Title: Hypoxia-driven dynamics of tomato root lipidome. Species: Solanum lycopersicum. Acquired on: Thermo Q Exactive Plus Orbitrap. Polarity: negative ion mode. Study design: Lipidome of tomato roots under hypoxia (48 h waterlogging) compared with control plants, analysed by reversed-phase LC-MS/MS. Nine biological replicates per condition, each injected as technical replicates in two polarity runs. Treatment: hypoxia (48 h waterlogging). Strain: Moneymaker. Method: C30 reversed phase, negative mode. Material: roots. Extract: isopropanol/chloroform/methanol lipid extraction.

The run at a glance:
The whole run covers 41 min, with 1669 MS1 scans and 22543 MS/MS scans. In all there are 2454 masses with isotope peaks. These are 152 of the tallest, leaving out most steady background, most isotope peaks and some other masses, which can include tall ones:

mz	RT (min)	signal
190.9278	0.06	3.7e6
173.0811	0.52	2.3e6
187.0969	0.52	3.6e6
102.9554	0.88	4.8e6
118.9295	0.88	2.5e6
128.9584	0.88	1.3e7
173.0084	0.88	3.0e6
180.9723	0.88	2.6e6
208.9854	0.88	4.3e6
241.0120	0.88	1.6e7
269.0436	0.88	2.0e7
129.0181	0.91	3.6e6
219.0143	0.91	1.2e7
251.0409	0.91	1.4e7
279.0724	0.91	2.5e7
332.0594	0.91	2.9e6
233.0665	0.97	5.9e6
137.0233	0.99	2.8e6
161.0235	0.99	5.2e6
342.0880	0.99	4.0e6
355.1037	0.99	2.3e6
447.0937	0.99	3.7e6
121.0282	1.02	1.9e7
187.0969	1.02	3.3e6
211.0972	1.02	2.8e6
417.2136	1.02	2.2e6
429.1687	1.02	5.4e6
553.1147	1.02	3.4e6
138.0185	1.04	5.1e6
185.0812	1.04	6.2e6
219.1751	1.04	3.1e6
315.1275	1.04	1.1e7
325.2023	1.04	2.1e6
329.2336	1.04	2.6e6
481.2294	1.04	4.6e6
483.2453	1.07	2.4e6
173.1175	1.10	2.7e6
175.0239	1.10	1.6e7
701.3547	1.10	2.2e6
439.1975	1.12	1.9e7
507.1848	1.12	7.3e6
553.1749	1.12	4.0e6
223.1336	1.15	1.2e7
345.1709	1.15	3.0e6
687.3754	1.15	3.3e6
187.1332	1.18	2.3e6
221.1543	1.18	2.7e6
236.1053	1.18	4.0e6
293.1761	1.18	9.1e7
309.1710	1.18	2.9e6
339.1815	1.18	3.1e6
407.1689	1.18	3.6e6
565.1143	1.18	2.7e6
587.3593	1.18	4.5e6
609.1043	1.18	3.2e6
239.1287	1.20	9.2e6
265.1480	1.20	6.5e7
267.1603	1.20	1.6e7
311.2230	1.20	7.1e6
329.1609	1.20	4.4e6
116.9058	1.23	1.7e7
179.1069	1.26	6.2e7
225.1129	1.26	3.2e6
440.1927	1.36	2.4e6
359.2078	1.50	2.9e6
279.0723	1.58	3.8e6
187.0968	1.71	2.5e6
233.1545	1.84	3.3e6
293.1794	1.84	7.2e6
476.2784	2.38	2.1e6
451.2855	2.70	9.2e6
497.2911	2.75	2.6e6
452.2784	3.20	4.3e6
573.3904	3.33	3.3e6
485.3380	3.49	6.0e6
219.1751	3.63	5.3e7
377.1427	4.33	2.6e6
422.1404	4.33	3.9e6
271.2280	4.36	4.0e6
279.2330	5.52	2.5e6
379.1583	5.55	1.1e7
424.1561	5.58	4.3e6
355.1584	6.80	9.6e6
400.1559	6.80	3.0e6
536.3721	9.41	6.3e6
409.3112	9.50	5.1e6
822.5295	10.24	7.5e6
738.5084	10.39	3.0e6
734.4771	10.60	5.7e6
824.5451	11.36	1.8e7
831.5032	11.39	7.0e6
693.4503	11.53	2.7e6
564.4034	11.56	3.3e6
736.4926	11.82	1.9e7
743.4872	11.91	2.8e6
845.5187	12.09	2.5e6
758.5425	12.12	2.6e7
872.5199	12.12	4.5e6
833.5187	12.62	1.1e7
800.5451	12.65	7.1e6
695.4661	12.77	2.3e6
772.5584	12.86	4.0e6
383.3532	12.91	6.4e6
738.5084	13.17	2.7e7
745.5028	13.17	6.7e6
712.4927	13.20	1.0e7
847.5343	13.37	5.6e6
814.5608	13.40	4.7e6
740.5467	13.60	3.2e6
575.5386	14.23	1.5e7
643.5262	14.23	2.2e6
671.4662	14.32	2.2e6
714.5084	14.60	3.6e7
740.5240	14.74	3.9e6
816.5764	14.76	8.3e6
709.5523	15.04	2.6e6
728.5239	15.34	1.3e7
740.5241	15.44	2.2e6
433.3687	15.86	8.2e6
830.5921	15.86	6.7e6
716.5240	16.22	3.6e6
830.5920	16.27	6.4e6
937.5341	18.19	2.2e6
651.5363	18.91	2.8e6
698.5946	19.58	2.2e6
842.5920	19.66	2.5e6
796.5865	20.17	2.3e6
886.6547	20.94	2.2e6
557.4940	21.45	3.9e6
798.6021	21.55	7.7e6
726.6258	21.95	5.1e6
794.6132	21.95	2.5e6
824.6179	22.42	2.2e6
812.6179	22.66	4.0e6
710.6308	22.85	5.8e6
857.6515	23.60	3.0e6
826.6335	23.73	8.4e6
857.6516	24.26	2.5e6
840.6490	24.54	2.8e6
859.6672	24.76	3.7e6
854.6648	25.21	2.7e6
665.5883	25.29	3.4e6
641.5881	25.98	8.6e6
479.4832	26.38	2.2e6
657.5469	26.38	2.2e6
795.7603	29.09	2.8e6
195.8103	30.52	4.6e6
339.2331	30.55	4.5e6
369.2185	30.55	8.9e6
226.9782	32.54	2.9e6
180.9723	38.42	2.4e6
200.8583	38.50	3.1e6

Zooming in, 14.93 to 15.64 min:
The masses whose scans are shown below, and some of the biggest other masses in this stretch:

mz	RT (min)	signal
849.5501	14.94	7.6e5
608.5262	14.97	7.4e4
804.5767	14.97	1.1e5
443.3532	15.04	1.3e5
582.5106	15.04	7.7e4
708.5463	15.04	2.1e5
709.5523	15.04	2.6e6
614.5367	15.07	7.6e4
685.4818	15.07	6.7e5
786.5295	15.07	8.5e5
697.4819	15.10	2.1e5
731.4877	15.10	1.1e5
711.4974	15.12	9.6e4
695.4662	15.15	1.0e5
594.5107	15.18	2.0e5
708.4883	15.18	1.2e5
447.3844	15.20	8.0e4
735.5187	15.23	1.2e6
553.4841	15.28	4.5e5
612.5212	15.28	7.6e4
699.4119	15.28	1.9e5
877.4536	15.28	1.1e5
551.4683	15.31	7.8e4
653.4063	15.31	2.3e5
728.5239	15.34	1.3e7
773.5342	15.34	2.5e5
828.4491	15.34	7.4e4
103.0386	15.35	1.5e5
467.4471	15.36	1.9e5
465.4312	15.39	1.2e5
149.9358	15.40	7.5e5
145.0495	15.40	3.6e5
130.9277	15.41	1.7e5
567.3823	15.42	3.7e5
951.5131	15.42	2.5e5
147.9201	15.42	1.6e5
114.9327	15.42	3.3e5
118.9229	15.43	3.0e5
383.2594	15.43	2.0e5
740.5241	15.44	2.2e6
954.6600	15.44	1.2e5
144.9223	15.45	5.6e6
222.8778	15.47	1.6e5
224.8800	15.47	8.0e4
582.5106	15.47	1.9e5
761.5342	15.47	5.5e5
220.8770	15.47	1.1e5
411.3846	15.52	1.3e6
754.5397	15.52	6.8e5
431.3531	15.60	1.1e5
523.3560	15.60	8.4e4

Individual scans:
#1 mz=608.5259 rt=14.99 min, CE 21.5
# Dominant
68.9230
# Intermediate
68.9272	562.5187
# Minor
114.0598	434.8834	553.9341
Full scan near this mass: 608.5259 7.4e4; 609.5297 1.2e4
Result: Ion formula probably C37H70NO5-. Some main peaks are unassigned, so the spectrum may be mixed.

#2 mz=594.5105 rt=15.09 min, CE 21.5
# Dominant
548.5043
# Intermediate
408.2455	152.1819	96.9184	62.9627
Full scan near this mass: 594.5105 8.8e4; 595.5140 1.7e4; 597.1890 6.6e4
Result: The ion is C36H68NO5-. (p = 0.95).
Peak formulas, by exact mass:
m/z 548.5043 C35H66NO3- (CH2O2 lost)

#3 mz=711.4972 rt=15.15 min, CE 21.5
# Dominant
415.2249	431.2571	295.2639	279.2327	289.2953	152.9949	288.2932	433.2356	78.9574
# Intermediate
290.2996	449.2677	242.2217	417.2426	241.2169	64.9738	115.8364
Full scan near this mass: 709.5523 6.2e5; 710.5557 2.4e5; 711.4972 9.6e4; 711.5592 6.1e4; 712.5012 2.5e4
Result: [M-H]- of PA 18:2_19:1, C40H73O8P (rule-based lipid annotation). Double-bond positions are not determined.
Peak formulas, by exact mass:
m/z 449.2677 C22H42O7P-
m/z 433.2356 C21H38O7P-
m/z 431.2571 C22H40O6P-
m/z 415.2249 C21H36O6P-
m/z 295.2639 C19H35O2-
m/z 279.2327 C18H31O2-
m/z 241.2169 C15H29O2-
m/z 152.9949 C3H6O5P-

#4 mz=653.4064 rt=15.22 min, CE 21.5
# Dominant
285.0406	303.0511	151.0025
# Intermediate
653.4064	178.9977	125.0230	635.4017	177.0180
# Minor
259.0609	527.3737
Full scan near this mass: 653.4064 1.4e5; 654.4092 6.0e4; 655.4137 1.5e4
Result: [M-H]- of C39H58O8; a weak lead is CCCCCCCCCCCCCCCCCCCCCCCC(=O)OC1C(=O)c2c(O)cc(O)cc2OC1c1ccc(O)c(O)c1 or something close to it. (p = 0.52). Class: Flavonoids.
Peak formulas, by exact mass:
m/z 653.4064 C39H57O8- (precursor)
m/z 527.3737 C33H51O5- (C6H6O3 lost)
m/z 303.0511 C15H11O7-
m/z 285.0406 C15H9O6-
m/z 259.0609 C14H11O5-

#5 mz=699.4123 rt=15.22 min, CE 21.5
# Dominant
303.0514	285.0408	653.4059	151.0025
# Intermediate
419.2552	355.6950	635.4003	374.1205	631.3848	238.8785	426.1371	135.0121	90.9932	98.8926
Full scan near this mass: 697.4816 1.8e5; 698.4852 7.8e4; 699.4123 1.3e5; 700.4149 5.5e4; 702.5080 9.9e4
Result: Elutes with scan 4, and together they fit one molecule, C39H58O8, as [M-H]- there and [M+HCOO]- here. The ion is then C40H59O10-.
Peak formulas, by exact mass:
m/z 653.4059 C39H57O8- (CH2O2 lost)
m/z 631.3848 C36H55O9- (C4H4O lost)
m/z 303.0514 C15H11O7-
m/z 285.0408 C15H9O6-

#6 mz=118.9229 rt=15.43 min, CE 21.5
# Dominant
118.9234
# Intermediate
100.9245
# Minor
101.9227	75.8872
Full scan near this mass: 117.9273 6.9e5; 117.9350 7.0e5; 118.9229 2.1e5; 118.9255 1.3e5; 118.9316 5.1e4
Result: Likely inorganic or metal-containing ion. This scan alone may not settle the call. (p = 0.78) The spectrum may be mixed.

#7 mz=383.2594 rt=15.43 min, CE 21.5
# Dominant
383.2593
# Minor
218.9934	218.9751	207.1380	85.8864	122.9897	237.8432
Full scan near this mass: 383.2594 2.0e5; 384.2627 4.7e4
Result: Ion formula probably C25H35O3-. This scan alone may not settle the call.

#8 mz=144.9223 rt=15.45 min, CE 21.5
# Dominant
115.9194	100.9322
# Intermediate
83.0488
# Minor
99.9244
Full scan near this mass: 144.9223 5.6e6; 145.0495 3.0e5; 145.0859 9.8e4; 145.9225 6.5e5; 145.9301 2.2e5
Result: Likely inorganic or metal-containing ion. (p = 0.80)

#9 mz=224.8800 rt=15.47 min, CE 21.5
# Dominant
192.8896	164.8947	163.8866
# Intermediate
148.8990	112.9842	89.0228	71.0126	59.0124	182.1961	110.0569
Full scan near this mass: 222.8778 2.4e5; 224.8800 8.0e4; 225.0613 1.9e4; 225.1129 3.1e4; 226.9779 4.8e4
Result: Likely inorganic or metal-containing ion. (p = 0.80)

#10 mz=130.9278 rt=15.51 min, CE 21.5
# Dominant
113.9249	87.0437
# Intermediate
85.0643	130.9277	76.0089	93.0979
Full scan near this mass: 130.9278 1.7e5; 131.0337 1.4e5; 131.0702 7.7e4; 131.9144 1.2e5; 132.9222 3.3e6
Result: Likely inorganic or metal-containing ion. This scan alone may not settle the call. (p = 0.78) The spectrum may be mixed.

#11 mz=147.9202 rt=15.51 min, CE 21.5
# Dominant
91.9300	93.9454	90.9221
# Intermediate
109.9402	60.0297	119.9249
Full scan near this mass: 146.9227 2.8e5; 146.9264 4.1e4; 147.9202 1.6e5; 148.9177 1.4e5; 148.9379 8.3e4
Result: Likely inorganic or metal-containing ion. (p = 0.80)

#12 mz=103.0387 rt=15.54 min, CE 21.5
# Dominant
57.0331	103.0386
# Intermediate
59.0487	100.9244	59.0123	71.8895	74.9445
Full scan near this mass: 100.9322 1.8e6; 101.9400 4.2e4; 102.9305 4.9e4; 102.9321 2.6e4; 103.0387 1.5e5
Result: Mass differences fit CO2 to 59.0487, CH2O2 to 57.0331.

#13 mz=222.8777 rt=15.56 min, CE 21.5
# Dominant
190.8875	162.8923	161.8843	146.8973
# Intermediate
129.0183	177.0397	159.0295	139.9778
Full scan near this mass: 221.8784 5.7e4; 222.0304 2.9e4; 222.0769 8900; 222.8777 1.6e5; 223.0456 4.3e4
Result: Likely inorganic or metal-containing ion. (p = 0.80)

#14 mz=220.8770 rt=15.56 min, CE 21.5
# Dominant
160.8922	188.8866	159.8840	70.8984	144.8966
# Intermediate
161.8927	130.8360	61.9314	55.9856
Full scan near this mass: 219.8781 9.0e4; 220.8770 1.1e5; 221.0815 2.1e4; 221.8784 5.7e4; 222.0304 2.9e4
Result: Likely inorganic or metal-containing ion. (p = 0.80)

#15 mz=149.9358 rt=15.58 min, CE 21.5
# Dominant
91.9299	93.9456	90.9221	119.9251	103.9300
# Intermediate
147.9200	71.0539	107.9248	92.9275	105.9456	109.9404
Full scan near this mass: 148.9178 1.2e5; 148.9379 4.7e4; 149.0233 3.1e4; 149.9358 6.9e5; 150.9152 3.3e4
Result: Likely inorganic or metal-containing ion. (p = 0.80)

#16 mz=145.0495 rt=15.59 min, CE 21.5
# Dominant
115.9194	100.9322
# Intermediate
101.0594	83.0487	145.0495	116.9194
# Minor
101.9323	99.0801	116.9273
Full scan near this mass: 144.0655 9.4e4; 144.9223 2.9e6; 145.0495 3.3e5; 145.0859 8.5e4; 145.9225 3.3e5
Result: Likely inorganic or metal-containing ion. (p = 0.80) The spectrum may be mixed.

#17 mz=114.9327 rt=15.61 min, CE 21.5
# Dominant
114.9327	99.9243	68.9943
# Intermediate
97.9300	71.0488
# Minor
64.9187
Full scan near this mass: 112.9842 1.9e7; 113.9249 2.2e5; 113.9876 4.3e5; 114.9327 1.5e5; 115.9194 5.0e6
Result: Likely inorganic or metal-containing ion. This scan alone may not settle the call. (p = 0.78)

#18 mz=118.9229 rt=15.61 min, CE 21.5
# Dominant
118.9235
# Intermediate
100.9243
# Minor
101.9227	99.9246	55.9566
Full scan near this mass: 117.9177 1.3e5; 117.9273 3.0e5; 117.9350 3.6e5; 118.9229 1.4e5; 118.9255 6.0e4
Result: Likely inorganic or metal-containing ion. (p = 0.80) The spectrum may be mixed.

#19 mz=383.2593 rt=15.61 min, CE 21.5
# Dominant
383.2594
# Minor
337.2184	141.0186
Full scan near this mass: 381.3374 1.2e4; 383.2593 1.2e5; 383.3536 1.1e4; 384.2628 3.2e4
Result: Ion formula probably C25H35O3-. This scan alone may not settle the call.

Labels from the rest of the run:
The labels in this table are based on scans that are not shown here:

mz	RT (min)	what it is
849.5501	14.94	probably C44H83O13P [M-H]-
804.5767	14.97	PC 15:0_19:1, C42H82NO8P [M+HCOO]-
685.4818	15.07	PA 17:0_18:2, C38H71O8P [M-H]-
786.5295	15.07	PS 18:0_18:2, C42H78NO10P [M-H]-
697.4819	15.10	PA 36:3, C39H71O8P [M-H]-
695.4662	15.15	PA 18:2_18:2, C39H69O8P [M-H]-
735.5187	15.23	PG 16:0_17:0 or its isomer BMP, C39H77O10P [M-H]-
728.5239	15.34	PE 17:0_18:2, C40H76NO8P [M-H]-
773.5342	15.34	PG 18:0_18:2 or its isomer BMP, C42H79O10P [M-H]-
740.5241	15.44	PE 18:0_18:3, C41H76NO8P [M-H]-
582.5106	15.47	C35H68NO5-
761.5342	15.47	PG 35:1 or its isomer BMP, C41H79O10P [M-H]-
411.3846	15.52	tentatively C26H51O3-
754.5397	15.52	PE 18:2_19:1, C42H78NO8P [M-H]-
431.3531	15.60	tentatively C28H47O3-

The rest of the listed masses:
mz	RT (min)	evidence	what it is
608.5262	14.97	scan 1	tentatively C37H70NO5- (the spectrum may be mixed)
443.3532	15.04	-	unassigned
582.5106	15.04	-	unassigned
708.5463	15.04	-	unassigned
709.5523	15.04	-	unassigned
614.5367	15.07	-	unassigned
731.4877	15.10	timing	probably [M+HCOO]- of the molecule that gives 685.4818 (PA 17:0_18:2)
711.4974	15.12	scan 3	PA 18:2_19:1, C40H73O8P [M-H]-
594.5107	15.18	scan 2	C36H68NO5-
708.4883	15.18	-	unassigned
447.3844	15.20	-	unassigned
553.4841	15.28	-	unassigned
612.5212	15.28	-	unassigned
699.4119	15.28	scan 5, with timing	probably [M+HCOO]- of the molecule that gives 653.4063 (C39H58O8)
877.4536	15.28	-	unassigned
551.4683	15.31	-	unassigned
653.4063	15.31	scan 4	tentatively CCCCCCCCCCCCCCCCCCCCCCCC(=O)OC1C(=O)c2c(O)cc(O)cc2OC1c1ccc(O)c(O)c1 or an isomer, C39H58O8 [M-H]-
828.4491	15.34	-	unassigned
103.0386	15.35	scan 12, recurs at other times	unassigned (perhaps background, or a peak's tail)
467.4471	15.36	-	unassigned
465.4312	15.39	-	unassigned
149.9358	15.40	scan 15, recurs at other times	probably an inorganic or metal-containing ion (perhaps background, or a peak's tail)
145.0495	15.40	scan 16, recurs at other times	probably an inorganic or metal-containing ion (perhaps background, or a peak's tail)
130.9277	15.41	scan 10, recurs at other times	probably an inorganic or metal-containing ion (perhaps background, or a peak's tail)
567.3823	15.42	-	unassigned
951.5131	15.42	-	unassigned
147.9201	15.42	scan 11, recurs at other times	probably an inorganic or metal-containing ion (perhaps background, or a peak's tail)
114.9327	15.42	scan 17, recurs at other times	probably an inorganic or metal-containing ion (perhaps background, or a peak's tail)
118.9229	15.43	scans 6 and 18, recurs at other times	probably an inorganic or metal-containing ion (perhaps background, or a peak's tail)
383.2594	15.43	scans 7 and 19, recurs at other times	tentatively C25H35O3- (perhaps background, or a peak's tail)
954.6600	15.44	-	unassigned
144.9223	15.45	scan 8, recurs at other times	probably an inorganic or metal-containing ion (perhaps background, or a peak's tail)
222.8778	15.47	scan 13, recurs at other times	probably an inorganic or metal-containing ion (perhaps background, or a peak's tail)
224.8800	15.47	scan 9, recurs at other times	probably an inorganic or metal-containing ion (perhaps background, or a peak's tail)
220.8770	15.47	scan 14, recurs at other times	probably an inorganic or metal-containing ion (perhaps background, or a peak's tail)
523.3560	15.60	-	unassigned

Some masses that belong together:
- At 15.07 min, 2 masses probably come from one molecule, PA 17:0_18:2 (C38H71O8P): 685.4818 [M-H]- and 731.4877 [M+HCOO]-.
- At 15.31 min, 2 masses probably come from one molecule, tentatively CCCCCCCCCCCCCCCCCCCCCCCC(=O)OC1C(=O)c2c(O)cc(O)cc2OC1c1ccc(O)c(O)c1 or an isomer (C39H58O8): 653.4063 [M-H]- and 699.4119 [M+HCOO]-.